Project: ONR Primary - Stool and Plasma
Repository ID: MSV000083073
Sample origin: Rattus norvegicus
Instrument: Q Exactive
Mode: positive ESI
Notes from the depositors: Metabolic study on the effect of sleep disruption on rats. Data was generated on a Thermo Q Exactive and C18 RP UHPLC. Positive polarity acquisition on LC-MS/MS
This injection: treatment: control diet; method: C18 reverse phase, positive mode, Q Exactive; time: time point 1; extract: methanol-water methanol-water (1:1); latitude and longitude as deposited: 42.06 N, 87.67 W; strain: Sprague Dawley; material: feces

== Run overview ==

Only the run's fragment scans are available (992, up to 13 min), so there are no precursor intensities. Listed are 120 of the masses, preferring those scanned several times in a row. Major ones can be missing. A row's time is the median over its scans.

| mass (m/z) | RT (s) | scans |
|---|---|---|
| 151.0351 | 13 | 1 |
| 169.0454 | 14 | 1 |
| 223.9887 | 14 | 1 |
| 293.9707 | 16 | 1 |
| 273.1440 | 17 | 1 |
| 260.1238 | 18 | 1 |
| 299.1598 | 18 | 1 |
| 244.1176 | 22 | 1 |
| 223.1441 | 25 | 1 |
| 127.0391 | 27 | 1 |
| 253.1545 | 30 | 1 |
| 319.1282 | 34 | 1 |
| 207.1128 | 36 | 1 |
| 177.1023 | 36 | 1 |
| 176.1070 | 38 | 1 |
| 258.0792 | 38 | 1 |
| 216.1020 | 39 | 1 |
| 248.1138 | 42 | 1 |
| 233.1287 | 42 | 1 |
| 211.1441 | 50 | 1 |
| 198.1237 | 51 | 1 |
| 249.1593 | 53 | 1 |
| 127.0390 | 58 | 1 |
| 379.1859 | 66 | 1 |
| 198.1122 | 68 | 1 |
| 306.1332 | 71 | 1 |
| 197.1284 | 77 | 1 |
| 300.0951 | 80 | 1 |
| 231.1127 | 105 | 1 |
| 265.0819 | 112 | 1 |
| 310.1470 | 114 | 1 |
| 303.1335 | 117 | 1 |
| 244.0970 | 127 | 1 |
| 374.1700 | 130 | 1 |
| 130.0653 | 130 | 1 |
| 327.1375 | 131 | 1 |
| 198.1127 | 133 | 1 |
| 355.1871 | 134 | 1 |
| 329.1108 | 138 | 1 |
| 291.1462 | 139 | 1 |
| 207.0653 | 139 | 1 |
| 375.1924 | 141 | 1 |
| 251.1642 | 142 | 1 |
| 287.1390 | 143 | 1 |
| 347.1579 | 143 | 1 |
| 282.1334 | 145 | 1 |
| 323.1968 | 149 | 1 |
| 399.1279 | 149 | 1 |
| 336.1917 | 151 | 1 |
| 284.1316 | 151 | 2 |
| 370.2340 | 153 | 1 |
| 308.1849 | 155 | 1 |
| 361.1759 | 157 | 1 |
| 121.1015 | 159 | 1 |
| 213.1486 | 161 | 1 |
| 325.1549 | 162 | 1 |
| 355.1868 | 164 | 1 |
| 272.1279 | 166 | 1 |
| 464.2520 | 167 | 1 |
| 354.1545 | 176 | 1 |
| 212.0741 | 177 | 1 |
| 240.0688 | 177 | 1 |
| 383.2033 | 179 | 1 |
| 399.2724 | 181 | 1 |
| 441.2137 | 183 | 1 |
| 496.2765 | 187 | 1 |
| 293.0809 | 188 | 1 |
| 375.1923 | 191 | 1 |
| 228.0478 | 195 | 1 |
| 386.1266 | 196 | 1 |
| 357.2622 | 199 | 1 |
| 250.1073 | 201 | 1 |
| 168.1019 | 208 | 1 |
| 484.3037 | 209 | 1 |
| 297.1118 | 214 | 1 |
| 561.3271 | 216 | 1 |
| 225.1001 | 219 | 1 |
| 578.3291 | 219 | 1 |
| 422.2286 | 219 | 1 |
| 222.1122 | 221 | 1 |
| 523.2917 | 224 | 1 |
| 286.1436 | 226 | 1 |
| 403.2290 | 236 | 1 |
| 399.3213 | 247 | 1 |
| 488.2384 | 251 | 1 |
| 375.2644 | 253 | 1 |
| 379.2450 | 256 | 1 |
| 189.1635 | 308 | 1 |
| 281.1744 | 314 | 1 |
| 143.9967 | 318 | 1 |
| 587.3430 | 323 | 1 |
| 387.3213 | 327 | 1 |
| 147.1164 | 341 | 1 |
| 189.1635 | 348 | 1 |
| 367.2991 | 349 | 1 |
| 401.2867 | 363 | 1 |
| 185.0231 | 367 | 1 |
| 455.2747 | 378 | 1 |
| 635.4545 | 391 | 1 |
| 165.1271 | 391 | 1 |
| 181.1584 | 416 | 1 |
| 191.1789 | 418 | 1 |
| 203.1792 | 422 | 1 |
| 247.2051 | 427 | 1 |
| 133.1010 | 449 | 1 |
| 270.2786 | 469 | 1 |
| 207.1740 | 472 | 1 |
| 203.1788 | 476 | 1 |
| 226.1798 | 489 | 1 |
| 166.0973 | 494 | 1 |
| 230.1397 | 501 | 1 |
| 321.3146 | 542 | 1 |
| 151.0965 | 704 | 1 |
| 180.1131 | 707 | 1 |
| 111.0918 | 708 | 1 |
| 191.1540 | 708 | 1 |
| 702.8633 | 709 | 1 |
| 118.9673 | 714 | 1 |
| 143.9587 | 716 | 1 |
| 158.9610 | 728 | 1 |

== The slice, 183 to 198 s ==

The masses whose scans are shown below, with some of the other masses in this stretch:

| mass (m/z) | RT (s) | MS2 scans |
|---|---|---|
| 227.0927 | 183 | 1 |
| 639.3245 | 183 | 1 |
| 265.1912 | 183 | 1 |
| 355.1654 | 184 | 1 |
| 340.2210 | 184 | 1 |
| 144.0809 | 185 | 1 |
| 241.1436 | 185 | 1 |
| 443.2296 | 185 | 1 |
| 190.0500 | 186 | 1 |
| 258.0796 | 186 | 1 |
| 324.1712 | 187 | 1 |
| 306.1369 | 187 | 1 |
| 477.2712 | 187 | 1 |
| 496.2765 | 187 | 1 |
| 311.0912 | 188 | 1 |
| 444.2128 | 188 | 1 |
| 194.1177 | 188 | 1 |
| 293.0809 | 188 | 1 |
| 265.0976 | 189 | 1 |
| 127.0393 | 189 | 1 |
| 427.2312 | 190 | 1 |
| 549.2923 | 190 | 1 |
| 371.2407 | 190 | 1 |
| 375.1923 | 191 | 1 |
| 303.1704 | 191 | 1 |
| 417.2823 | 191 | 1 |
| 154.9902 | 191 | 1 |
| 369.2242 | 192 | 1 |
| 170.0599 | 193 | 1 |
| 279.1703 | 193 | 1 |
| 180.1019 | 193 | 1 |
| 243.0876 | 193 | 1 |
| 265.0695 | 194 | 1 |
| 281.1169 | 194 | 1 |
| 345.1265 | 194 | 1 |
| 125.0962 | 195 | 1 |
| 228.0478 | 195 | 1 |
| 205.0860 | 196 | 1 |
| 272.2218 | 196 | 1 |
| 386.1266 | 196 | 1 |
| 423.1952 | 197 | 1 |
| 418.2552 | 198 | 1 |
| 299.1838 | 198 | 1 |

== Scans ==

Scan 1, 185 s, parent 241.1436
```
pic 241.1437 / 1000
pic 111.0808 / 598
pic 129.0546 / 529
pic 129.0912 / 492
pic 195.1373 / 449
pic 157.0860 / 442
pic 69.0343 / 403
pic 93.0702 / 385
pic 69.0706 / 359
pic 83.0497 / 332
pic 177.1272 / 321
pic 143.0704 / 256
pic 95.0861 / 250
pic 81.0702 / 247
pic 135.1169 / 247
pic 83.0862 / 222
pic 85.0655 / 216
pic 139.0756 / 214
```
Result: Formula only (level 4): ion C13H21O4+; adduct uncertain.
Annotated peaks: m/z 241.1437 precursor; m/z 195.1373 C12H19O2+ loss of CH2O2; m/z 177.1272 C12H17O+ loss of CH2O2 + H2O; m/z 157.0860 C8H13O3+ loss of C5H8O; m/z 143.0704 C7H11O3+ loss of C6H10O; m/z 139.0756 C8H11O2+; m/z 135.1169 C10H15+; m/z 129.0912 C7H13O2+; m/z 129.0546 C6H9O3+; m/z 111.0808 C7H11O+; m/z 95.0861 C7H11+; m/z 93.0702 C7H9+; m/z 85.0655 C5H9O+; m/z 83.0862 C6H11+; m/z 83.0497 C5H7O+; m/z 81.0702 C6H9+; m/z 69.0706 C5H9+; m/z 69.0343 C4H5O+

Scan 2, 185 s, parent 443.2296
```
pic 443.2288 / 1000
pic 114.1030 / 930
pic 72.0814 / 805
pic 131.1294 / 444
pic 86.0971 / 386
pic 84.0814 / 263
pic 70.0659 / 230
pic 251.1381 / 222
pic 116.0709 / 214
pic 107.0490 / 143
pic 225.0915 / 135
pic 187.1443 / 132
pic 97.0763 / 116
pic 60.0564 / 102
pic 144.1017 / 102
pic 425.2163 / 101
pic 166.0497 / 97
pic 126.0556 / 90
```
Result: Likely formula C23H30N4O5 ([M+H]+, ion C23H31N4O5+). Confidence 0.93.
Annotated peaks: m/z 443.2288 precursor; m/z 251.1381 C13H19N2O3+; m/z 225.0915 C15H13O2+; m/z 187.1443 C9H19N2O2+; m/z 166.0497 C8H8NO3+; m/z 144.1017 C7H14NO2+; m/z 131.1294 C5H15N4+; m/z 126.0556 C6H8NO2+; m/z 116.0709 C5H10NO2+; m/z 114.1030 C5H12N3+; m/z 107.0490 C7H7O+; m/z 97.0763 C5H9N2+; m/z 86.0971 C5H12N+; m/z 84.0814 C5H10N+; m/z 72.0814 C4H10N+; m/z 70.0659 C4H8N+

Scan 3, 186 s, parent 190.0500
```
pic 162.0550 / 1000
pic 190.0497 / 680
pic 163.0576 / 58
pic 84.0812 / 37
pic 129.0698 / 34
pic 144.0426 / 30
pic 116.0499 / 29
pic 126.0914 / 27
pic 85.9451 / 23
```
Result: [M+H]+ of C10H7NO3; a weak lead is Kynurenic acid, O=C(O)c1cc(=O)c2ccccc2[nH]1 or something close to it. Confidence 0.53. Class: Quinolines and derivatives.
Candidates for C10H7NO3 [M+H]+, with the chance of each: 39% Kynurenic acid, O=C(O)c1cc(=O)c2ccccc2[nH]1; 5% 8-hydroxy-2-quinolinecarboxylic acid, O=C(O)c1ccc2cccc(O)c2n1; 56% something else
Annotated peaks: m/z 190.0497 precursor; m/z 162.0550 C9H8NO2+ loss of CO

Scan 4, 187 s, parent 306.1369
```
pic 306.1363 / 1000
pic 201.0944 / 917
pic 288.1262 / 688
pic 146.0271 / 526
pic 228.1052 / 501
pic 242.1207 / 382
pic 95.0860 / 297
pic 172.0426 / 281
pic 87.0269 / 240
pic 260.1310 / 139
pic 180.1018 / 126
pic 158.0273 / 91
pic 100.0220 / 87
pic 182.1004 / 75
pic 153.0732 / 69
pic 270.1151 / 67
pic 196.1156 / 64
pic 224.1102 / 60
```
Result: Likely formula C13H23NO5S ([M+H]+, ion C13H24NO5S+). Confidence 0.98.
Annotated peaks: m/z 306.1363 precursor; m/z 288.1262 C13H22NO4S+ loss of H2O; m/z 270.1151 C13H20NO3S+ loss of 2 H2O; m/z 260.1310 C12H22NO3S+ loss of CH2O2; m/z 242.1207 C12H20NO2S+ loss of CH2O2 + H2O; m/z 228.1052 C11H18NO2S+ loss of C2H6O3; m/z 224.1102 C12H18NOS+; m/z 201.0944 C10H17O2S+; m/z 196.1156 C11H18NS+; m/z 182.1004 C10H16NS+; m/z 180.1018 C10H14NO2+; m/z 172.0426 C7H10NO2S+; m/z 158.0273 C6H8NO2S+; m/z 153.0732 C9H13S+; m/z 146.0271 C5H8NO2S+; m/z 100.0220 C4H6NS+; m/z 95.0860 C7H11+; m/z 87.0269 C4H7S+

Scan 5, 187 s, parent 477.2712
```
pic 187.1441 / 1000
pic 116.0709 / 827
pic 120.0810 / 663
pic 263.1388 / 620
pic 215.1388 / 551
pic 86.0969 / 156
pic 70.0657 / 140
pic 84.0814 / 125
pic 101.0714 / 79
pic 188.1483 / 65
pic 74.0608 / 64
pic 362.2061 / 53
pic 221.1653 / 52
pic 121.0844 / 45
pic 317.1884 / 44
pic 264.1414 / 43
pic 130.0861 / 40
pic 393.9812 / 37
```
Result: Likely formula C24H36N4O6 ([M+H]+, ion C24H37N4O6+). Confidence 0.99. Class: Polypeptides.
Candidates for C24H36N4O6 [M+H]+, with the chance of each: 19% CCC(C)C(NC(=O)C(N)C(C)O)C(=O)NC(Cc1ccccc1)C(=O)N1CCCC1C(=O)O (in silico); 3% CC(C)CC(NC(=O)C(N)C(C)O)C(=O)NC(Cc1ccccc1)C(=O)N1CCCC1C(=O)O (in silico); 78% something else
Annotated peaks: m/z 362.2061 C19H28N3O4+; m/z 263.1388 C14H19N2O3+; m/z 221.1653 C13H21N2O+; m/z 215.1388 C10H19N2O3+; m/z 187.1441 C9H19N2O2+; m/z 130.0861 C6H12NO2+; m/z 120.0810 C8H10N+; m/z 116.0709 C5H10NO2+; m/z 101.0714 C4H9N2O+; m/z 86.0969 C5H12N+; m/z 84.0814 C5H10N+; m/z 74.0608 C3H8NO+; m/z 70.0657 C4H8N+

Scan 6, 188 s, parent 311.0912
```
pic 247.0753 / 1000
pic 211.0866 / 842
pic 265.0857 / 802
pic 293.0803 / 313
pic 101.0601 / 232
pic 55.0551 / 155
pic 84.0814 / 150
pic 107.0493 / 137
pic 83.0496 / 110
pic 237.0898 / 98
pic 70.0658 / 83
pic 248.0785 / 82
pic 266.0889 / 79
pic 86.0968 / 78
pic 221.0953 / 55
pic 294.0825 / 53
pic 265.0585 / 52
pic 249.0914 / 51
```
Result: Losses from the precursor: H2O to 293.0803, CH2O2 to 265.0857, CH2O2 + H2O to 247.0753. Low-mass fragments fit 107.0493 C7H7O+, 101.0601 C5H9O2+, 86.0968 C5H12N+, 84.0814 C5H10N+, 83.0496 C5H7O+, 70.0658 C4H8N+, 55.0551 C4H7+. Possible markers: 84.0814 (lysine or pipecolate immonium). Candidate ion formulas, none certain: C10H19N2O7S+ 0.28.

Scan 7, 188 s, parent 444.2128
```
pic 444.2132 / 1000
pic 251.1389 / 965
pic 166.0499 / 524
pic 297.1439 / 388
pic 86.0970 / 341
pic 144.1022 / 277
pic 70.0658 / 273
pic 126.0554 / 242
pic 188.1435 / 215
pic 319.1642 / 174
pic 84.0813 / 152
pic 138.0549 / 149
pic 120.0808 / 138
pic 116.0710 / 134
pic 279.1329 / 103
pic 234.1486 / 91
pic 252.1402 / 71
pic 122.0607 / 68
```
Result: Likely formula C23H29N3O6 ([M+H]+, ion C23H30N3O6+). Confidence 0.92. Class: Carboxylic acids and derivatives.
Annotated peaks: m/z 444.2132 precursor; m/z 319.1642 C17H23N2O4+; m/z 297.1439 C14H21N2O5+; m/z 279.1329 C14H19N2O4+; m/z 251.1389 C13H19N2O3+; m/z 234.1486 C14H20NO2+; m/z 188.1435 C13H18N+; m/z 166.0499 C8H8NO3+; m/z 144.1022 C7H14NO2+; m/z 138.0549 C7H8NO2+; m/z 126.0554 C6H8NO2+; m/z 122.0607 C7H8NO+; m/z 120.0808 C8H10N+; m/z 116.0710 C5H10NO2+; m/z 86.0970 C5H12N+; m/z 84.0813 C5H10N+; m/z 70.0658 C4H8N+

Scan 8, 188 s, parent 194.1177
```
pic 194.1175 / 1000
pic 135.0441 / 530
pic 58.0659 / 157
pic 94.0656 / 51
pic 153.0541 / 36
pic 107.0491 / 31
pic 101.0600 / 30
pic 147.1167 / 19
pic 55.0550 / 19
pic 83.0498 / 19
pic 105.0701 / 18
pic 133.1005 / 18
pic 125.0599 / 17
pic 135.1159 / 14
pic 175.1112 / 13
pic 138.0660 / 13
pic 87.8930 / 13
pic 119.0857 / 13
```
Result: Ion formula C11H16NO2+; adduct and structure open. Confidence 1.00.
Candidates for C11H16NO2 [M]+, with the chance of each: 18% (4-carboxyphenyl)methyl-trimethylazanium, C[N+](C)(C)Cc1ccc(C(=O)O)cc1; 4% (3-carboxyphenyl)methyl-trimethylazanium, C[N+](C)(C)Cc1cccc(C(=O)O)c1; 78% something else
Annotated peaks: m/z 194.1175 precursor; m/z 135.0441 C8H7O2+ loss of C3H9N; m/z 107.0491 C7H7O+ loss of C4H9NO; m/z 101.0600 C5H9O2+ loss of C6H7N; m/z 94.0656 C6H8N+; m/z 58.0659 C3H8N+

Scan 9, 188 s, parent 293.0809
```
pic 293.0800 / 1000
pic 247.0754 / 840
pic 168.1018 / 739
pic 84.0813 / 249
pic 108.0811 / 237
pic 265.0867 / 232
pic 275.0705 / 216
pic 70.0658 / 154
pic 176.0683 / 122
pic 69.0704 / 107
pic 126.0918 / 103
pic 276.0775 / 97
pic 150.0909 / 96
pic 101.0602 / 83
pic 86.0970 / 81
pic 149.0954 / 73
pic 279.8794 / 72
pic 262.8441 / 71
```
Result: Losses from the precursor: H2O to 275.0705, CO to 265.0867, CH2O2 to 247.0754. Low-mass fragments fit 126.0918 C7H12NO+, 108.0811 C7H10N+, 101.0602 C5H9O2+, 86.0970 C5H12N+, 84.0813 C5H10N+, 70.0658 C4H8N+, 69.0704 C5H9+. Possible markers: 84.0813 (lysine or pipecolate immonium), 70.0658 (proline immonium). Candidate ion formulas, none certain: C12H19Cl2N2O2+ 0.38; C10H17N2O6S+ 0.15.

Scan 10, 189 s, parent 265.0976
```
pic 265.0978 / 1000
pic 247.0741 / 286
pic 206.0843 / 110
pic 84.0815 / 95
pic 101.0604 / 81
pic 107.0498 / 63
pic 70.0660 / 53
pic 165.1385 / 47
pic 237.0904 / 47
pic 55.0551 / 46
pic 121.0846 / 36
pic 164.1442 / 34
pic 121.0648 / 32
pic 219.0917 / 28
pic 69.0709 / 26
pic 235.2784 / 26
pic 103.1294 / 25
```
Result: Low-mass fragments fit 107.0498 C7H7O+, 101.0604 C5H9O2+, 84.0815 C5H10N+, 70.0660 C4H8N+, 55.0551 C4H7+. Possible markers: 84.0815 (lysine or pipecolate immonium), 70.0660 (proline immonium).

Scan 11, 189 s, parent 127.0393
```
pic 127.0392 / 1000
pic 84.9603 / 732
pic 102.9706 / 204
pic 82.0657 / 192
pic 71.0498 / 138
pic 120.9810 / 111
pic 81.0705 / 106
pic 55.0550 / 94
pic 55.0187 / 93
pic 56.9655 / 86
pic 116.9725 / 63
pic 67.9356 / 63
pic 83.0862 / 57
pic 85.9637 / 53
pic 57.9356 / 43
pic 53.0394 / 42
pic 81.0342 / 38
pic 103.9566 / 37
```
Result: Best ion formula, uncertain: C6H7O3+. This scan alone may not settle the call. Some main peaks are unassigned, so the spectrum may be mixed.

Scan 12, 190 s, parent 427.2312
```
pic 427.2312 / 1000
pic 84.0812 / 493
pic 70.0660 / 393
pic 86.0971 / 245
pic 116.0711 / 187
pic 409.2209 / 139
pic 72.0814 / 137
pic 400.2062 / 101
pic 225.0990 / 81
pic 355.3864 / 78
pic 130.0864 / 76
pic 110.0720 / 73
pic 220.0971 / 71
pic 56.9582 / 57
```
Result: Losses from the precursor: H2O to 409.2209. Low-mass fragments fit 130.0864 C6H12NO2+, 116.0711 C5H10NO2+, 86.0971 C5H12N+, 84.0812 C5H10N+, 72.0814 C4H10N+, 70.0660 C4H8N+. Possible markers: 86.0971 (leucine or isoleucine immonium), 84.0812 (lysine or pipecolate immonium), 70.0660 (proline immonium).

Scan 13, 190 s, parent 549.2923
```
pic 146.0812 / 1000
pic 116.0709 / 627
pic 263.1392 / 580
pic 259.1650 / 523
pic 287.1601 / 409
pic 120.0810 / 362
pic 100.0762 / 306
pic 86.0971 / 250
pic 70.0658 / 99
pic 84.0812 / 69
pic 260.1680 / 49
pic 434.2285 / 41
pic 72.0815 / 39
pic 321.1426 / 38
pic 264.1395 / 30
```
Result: Likely formula C27H40N4O8 ([M+H]+, ion C27H41N4O8+). Confidence 0.98. Class: Carboxylic acids and derivatives.
Annotated peaks: m/z 434.2285 C22H32N3O6+; m/z 287.1601 C13H23N2O5+; m/z 263.1392 C14H19N2O3+; m/z 259.1650 C12H23N2O4+; m/z 146.0812 C6H12NO3+; m/z 120.0810 C8H10N+; m/z 116.0709 C5H10NO2+; m/z 100.0762 C5H10NO+; m/z 86.0971 C5H12N+; m/z 84.0812 C5H10N+; m/z 70.0658 C4H8N+

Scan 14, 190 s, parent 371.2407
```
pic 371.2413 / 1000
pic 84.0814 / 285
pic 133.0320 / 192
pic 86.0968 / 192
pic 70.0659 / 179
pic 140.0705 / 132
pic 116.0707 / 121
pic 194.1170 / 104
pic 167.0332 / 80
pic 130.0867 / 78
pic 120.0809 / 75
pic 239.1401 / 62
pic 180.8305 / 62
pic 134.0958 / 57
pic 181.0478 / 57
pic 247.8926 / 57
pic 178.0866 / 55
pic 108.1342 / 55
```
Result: Low-mass fragments fit 134.0958 C9H12N+, 130.0867 C6H12NO2+, 120.0809 C8H10N+, 116.0707 C5H10NO2+, 86.0968 C5H12N+, 84.0814 C5H10N+, 70.0659 C4H8N+. Possible markers: 120.0809 (phenylalanine immonium), 86.0968 (leucine or isoleucine immonium), 84.0814 (lysine or pipecolate immonium).

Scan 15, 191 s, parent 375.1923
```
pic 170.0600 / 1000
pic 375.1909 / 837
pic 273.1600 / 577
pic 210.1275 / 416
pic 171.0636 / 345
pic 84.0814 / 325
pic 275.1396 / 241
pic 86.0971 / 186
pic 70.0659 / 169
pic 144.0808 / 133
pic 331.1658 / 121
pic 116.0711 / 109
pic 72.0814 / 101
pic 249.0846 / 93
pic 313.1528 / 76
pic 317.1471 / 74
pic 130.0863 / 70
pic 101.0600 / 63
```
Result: Low-mass fragments fit 144.0808 C10H10N+, 116.0711 C5H10NO2+, 101.0600 C5H9O2+, 86.0971 C5H12N+, 84.0814 C5H10N+, 72.0814 C4H10N+, 70.0659 C4H8N+. Possible markers: 86.0971 (leucine or isoleucine immonium), 84.0814 (lysine or pipecolate immonium), 70.0659 (proline immonium). Candidate ion formulas, none certain: C20H27N2O5+ 0.36.

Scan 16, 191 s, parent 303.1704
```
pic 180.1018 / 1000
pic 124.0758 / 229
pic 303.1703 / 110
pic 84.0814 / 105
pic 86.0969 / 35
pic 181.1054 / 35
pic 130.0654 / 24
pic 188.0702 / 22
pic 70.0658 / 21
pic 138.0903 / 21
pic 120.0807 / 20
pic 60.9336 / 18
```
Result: Best ion formula, uncertain: C17H23N2O3+. Confidence 0.53.
Annotated peaks: m/z 303.1703 precursor; m/z 180.1018 C10H14NO2+; m/z 124.0758 C7H10NO+; m/z 84.0814 C5H10N+

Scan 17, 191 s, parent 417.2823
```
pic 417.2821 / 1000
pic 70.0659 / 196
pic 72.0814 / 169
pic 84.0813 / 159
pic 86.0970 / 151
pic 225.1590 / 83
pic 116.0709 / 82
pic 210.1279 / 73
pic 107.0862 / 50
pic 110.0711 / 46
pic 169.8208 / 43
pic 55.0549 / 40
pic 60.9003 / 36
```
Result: Low-mass fragments fit 116.0709 C5H10NO2+, 110.0711 C5H8N3+, 107.0862 C8H11+, 86.0970 C5H12N+, 84.0813 C5H10N+, 72.0814 C4H10N+, 70.0659 C4H8N+, 55.0549 C4H7+. Possible markers: 110.0711 (histidine immonium), 86.0970 (leucine or isoleucine immonium), 84.0813 (lysine or pipecolate immonium). Candidate ion formulas, none certain: C18H37N6O5+ 0.19.

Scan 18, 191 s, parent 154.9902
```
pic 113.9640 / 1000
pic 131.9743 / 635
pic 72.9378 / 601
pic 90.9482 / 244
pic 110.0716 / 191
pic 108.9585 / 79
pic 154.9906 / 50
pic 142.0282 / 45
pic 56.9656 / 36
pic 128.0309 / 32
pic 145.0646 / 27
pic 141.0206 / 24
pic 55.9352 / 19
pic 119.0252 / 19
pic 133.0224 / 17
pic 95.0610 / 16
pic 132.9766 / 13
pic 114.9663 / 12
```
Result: Likely inorganic or metal-containing ion. Confidence 0.80.

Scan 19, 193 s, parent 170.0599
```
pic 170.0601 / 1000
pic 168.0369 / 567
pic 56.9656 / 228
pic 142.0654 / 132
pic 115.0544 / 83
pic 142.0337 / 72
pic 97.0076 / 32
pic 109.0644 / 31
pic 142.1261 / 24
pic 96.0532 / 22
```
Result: Best ion formula, uncertain: C11H8NO+.

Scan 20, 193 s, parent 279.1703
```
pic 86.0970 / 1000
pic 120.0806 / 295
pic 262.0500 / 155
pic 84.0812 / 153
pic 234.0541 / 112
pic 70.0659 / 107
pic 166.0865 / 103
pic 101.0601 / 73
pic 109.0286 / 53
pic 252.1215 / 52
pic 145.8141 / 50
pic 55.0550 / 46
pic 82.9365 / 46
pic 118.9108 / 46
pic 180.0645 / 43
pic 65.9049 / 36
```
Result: [M+H]+ of C15H22N2O3; probably H-Ile-Phe, CCC(C)C(N)C(=O)NC(Cc1ccccc1)C(=O)O or a near isomer. Confidence 0.70. Class: Carboxylic acids and derivatives.
Candidates for C15H22N2O3 [M+H]+, with the chance of each: 34% H-Ile-Phe, CCC(C)C(N)C(=O)NC(Cc1ccccc1)C(=O)O; 22% H-Leu-Phe-OH, CC(C)CC(N)C(=O)NC(Cc1ccccc1)C(=O)O; 44% something else
Annotated peaks: m/z 166.0865 C9H12NO2+; m/z 120.0806 C8H10N+; m/z 109.0286 C6H5O2+; m/z 101.0601 C5H9O2+; m/z 86.0970 C5H12N+; m/z 84.0812 C5H10N+; m/z 70.0659 C4H8N+; m/z 55.0550 C4H7+

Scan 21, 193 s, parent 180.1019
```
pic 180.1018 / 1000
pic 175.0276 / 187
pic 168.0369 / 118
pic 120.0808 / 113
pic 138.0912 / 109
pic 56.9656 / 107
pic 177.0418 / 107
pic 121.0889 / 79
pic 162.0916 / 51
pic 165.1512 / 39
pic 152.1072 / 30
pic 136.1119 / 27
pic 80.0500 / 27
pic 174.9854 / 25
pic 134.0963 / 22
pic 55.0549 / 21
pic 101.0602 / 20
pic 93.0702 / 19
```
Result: Ion formula C10H14NO2+; adduct and structure open.

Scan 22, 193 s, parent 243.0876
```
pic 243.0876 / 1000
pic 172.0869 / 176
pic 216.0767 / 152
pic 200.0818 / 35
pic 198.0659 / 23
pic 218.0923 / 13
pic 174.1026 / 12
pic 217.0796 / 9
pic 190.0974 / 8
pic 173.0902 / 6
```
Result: Putatively lumichrome (C12H10N4O2, [M+H]+): c1c(C)c(C)cc2nc3c(=O)[nH]c(=O)[nH]c3nc12.
Annotated peaks: m/z 243.0876 precursor; m/z 216.0767 C11H10N3O2+ loss of HCN; m/z 200.0818 C11H10N3O+ loss of HNCO; m/z 198.0659 C11H8N3O+ loss of CH3NO; m/z 172.0869 C10H10N3+ loss of C2HNO2

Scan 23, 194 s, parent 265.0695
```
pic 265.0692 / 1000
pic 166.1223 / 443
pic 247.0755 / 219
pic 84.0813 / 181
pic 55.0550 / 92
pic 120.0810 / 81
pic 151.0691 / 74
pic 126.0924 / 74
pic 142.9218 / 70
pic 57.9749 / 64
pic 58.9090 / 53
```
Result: Appears at about the same time as scan 22, and together they fit one molecule, C12H10N4O2, as [M+H]+ there and [M+Na]+ here. So this ion is probably C12H10N4NaO2+.

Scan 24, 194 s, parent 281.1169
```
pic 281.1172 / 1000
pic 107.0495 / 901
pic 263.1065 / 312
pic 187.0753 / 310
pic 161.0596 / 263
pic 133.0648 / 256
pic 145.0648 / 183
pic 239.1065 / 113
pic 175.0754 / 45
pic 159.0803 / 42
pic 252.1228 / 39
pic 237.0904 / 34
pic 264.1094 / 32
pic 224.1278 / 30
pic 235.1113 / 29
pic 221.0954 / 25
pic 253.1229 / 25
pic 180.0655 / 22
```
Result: Ion formula C18H17O3+; adduct and structure open. Confidence 1.00.
Annotated peaks: m/z 281.1172 precursor; m/z 263.1065 C18H15O2+ loss of H2O; m/z 239.1065 C16H15O2+ loss of C2H2O; m/z 187.0753 C12H11O2+ loss of C6H6O; m/z 175.0754 C11H11O2+; m/z 161.0596 C10H9O2+; m/z 159.0803 C11H11O+; m/z 145.0648 C10H9O+; m/z 133.0648 C9H9O+; m/z 107.0495 C7H7O+

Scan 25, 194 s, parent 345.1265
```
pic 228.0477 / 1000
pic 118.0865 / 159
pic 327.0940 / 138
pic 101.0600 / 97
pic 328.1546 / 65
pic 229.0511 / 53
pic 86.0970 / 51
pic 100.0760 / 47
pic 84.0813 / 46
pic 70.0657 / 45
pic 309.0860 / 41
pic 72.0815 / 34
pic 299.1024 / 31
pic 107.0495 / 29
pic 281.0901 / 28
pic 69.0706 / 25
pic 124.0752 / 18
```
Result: Candidate ion formulas, none certain: C18H21N2O3S+ 0.80; C12H22N2NaO8+ 0.09. If right, neutral C18H20N2O3S, [M+H]+. If C18H21N2O3S+: assigned product ions: 228.0477 C13H10NOS+, 118.0865 C5H12NO2+, 101.0600 C5H9O2+, 100.0760 C5H10NO+, 86.0970 C5H12N+, 84.0813 C5H10N+, 70.0657 C4H8N+.

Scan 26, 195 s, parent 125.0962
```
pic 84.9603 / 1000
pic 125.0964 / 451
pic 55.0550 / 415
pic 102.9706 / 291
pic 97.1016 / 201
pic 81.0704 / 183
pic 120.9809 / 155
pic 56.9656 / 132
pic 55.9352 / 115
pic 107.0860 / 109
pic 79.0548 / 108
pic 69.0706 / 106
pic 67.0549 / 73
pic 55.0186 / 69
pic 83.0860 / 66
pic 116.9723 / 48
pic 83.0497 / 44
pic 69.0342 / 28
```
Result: Likely formula C8H12O ([M+H]+, ion C8H13O+). Some main peaks are unassigned, so the spectrum may be mixed.

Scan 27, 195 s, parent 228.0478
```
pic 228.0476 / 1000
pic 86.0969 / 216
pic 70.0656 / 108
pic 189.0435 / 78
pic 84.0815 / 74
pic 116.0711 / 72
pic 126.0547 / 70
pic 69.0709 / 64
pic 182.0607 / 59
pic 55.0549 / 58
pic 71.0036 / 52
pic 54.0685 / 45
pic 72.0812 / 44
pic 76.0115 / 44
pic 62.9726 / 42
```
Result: Low-mass fragments fit 116.0711 C5H10NO2+, 72.0812 C4H10N+, 70.0656 C4H8N+. Possible markers: 70.0656 (proline immonium).

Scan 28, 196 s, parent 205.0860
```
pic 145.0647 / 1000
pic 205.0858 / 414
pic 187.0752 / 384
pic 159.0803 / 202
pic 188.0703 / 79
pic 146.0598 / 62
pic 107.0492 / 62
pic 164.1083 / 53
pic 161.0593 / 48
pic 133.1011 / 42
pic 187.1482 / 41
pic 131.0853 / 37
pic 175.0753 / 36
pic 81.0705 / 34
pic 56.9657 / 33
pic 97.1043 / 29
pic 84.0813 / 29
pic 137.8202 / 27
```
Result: Ion formula C12H13O3+; adduct and structure open. Confidence 1.00.
Annotated peaks: m/z 205.0858 precursor; m/z 187.0752 C12H11O2+ loss of H2O; m/z 161.0593 C10H9O2+ loss of C2H4O; m/z 159.0803 C11H11O+ loss of CH2O2; m/z 145.0647 C10H9O+ loss of C2H4O2; m/z 133.1011 C10H13+ loss of C2O3; m/z 107.0492 C7H7O+ loss of C5H6O2

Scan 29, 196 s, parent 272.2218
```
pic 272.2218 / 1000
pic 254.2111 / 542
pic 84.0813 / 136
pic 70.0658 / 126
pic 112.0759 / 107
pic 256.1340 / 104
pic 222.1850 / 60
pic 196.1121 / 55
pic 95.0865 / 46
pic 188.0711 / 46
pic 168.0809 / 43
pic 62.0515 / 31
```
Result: Ion formula C15H30NO3+; adduct and structure open. Confidence 0.98.
Annotated peaks: m/z 272.2218 precursor; m/z 254.2111 C15H28NO2+ loss of H2O; m/z 222.1850 C14H24NO+; m/z 112.0759 C6H10NO+; m/z 95.0865 C7H11+; m/z 84.0813 C5H10N+; m/z 70.0658 C4H8N+

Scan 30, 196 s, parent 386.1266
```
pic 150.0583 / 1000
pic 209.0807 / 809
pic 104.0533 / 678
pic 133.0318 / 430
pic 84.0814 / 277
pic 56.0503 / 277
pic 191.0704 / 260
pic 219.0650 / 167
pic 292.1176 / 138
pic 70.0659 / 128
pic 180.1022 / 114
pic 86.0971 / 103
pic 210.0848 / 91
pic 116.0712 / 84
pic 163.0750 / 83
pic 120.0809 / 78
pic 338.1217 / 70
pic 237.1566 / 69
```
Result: Likely formula C17H23NO7S ([M+H]+, ion C17H24NO7S+). Confidence 0.97. Class: Carboxylic acids and derivatives.
Annotated peaks: m/z 292.1176 C15H18NO5+ loss of C2H6O2S; m/z 219.0650 C12H11O4+; m/z 209.0807 C11H13O4+; m/z 191.0704 C11H11O3+; m/z 180.1022 C10H14NO2+; m/z 163.0750 C10H11O2+; m/z 150.0583 C5H12NO2S+; m/z 133.0318 C5H9O2S+; m/z 120.0809 C8H10N+; m/z 116.0712 C5H10NO2+; m/z 104.0533 C4H10NS+; m/z 86.0971 C5H12N+; m/z 84.0814 C5H10N+; m/z 70.0659 C4H8N+; m/z 56.0503 C3H6N+

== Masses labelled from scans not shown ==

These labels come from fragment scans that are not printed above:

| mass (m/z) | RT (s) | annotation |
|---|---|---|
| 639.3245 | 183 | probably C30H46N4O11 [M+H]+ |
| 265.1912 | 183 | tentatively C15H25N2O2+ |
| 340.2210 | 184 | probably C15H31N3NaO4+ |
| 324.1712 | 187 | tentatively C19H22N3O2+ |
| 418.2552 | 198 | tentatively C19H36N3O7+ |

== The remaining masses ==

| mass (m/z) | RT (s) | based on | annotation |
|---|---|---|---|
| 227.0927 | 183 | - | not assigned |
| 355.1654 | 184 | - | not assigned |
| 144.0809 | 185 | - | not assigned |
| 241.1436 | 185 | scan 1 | C13H21O4+ |
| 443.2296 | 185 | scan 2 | probably C23H30N4O5 [M+H]+ |
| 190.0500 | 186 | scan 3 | tentatively Kynurenic acid or an isomer, C10H7NO3 [M+H]+ |
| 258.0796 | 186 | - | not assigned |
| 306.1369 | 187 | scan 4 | probably C13H23NO5S [M+H]+ |
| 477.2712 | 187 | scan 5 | probably C24H36N4O6 [M+H]+ |
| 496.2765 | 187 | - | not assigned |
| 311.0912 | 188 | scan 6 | not assigned |
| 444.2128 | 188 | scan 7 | probably C23H29N3O6 [M+H]+ |
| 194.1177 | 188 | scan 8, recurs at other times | C11H16NO2+ (perhaps background, or a peak's tail) |
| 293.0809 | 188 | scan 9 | not assigned |
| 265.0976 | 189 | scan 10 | not assigned |
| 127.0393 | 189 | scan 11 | tentatively C6H7O3+ (the spectrum may be mixed) |
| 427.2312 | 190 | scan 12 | not assigned |
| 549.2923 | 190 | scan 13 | probably C27H40N4O8 [M+H]+ |
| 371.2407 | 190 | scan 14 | not assigned |
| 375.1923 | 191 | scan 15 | not assigned |
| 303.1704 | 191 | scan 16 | tentatively C17H23N2O3+ |
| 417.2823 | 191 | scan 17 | not assigned |
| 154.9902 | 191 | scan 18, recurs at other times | probably an inorganic or metal-containing ion (perhaps background, or a peak's tail) |
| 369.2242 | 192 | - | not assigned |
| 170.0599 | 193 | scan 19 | tentatively C11H8NO+ |
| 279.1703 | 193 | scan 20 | likely H-Ile-Phe or an isomer, C15H22N2O3 [M+H]+ |
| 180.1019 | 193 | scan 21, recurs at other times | probably C10H14NO2+ (perhaps background, or a peak's tail) |
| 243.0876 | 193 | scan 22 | putatively lumichrome, C12H10N4O2 [M+H]+ |
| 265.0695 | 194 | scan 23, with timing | probably [M+Na]+ of the molecule that gives 243.0876 (putatively lumichrome) |
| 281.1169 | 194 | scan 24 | C18H17O3+ |
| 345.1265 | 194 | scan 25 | not assigned |
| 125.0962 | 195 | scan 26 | probably C8H12O [M+H]+ (the spectrum may be mixed) |
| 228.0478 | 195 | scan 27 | not assigned |
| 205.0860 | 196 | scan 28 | C12H13O3+ |
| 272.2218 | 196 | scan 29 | C15H30NO3+ |
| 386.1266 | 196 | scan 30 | probably C17H23NO7S [M+H]+ |
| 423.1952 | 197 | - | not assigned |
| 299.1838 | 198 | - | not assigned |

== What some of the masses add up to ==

- At 193 s, 2 masses probably come from one molecule, putatively lumichrome (C12H10N4O2): 243.0876 [M+H]+ and 265.0695 [M+Na]+.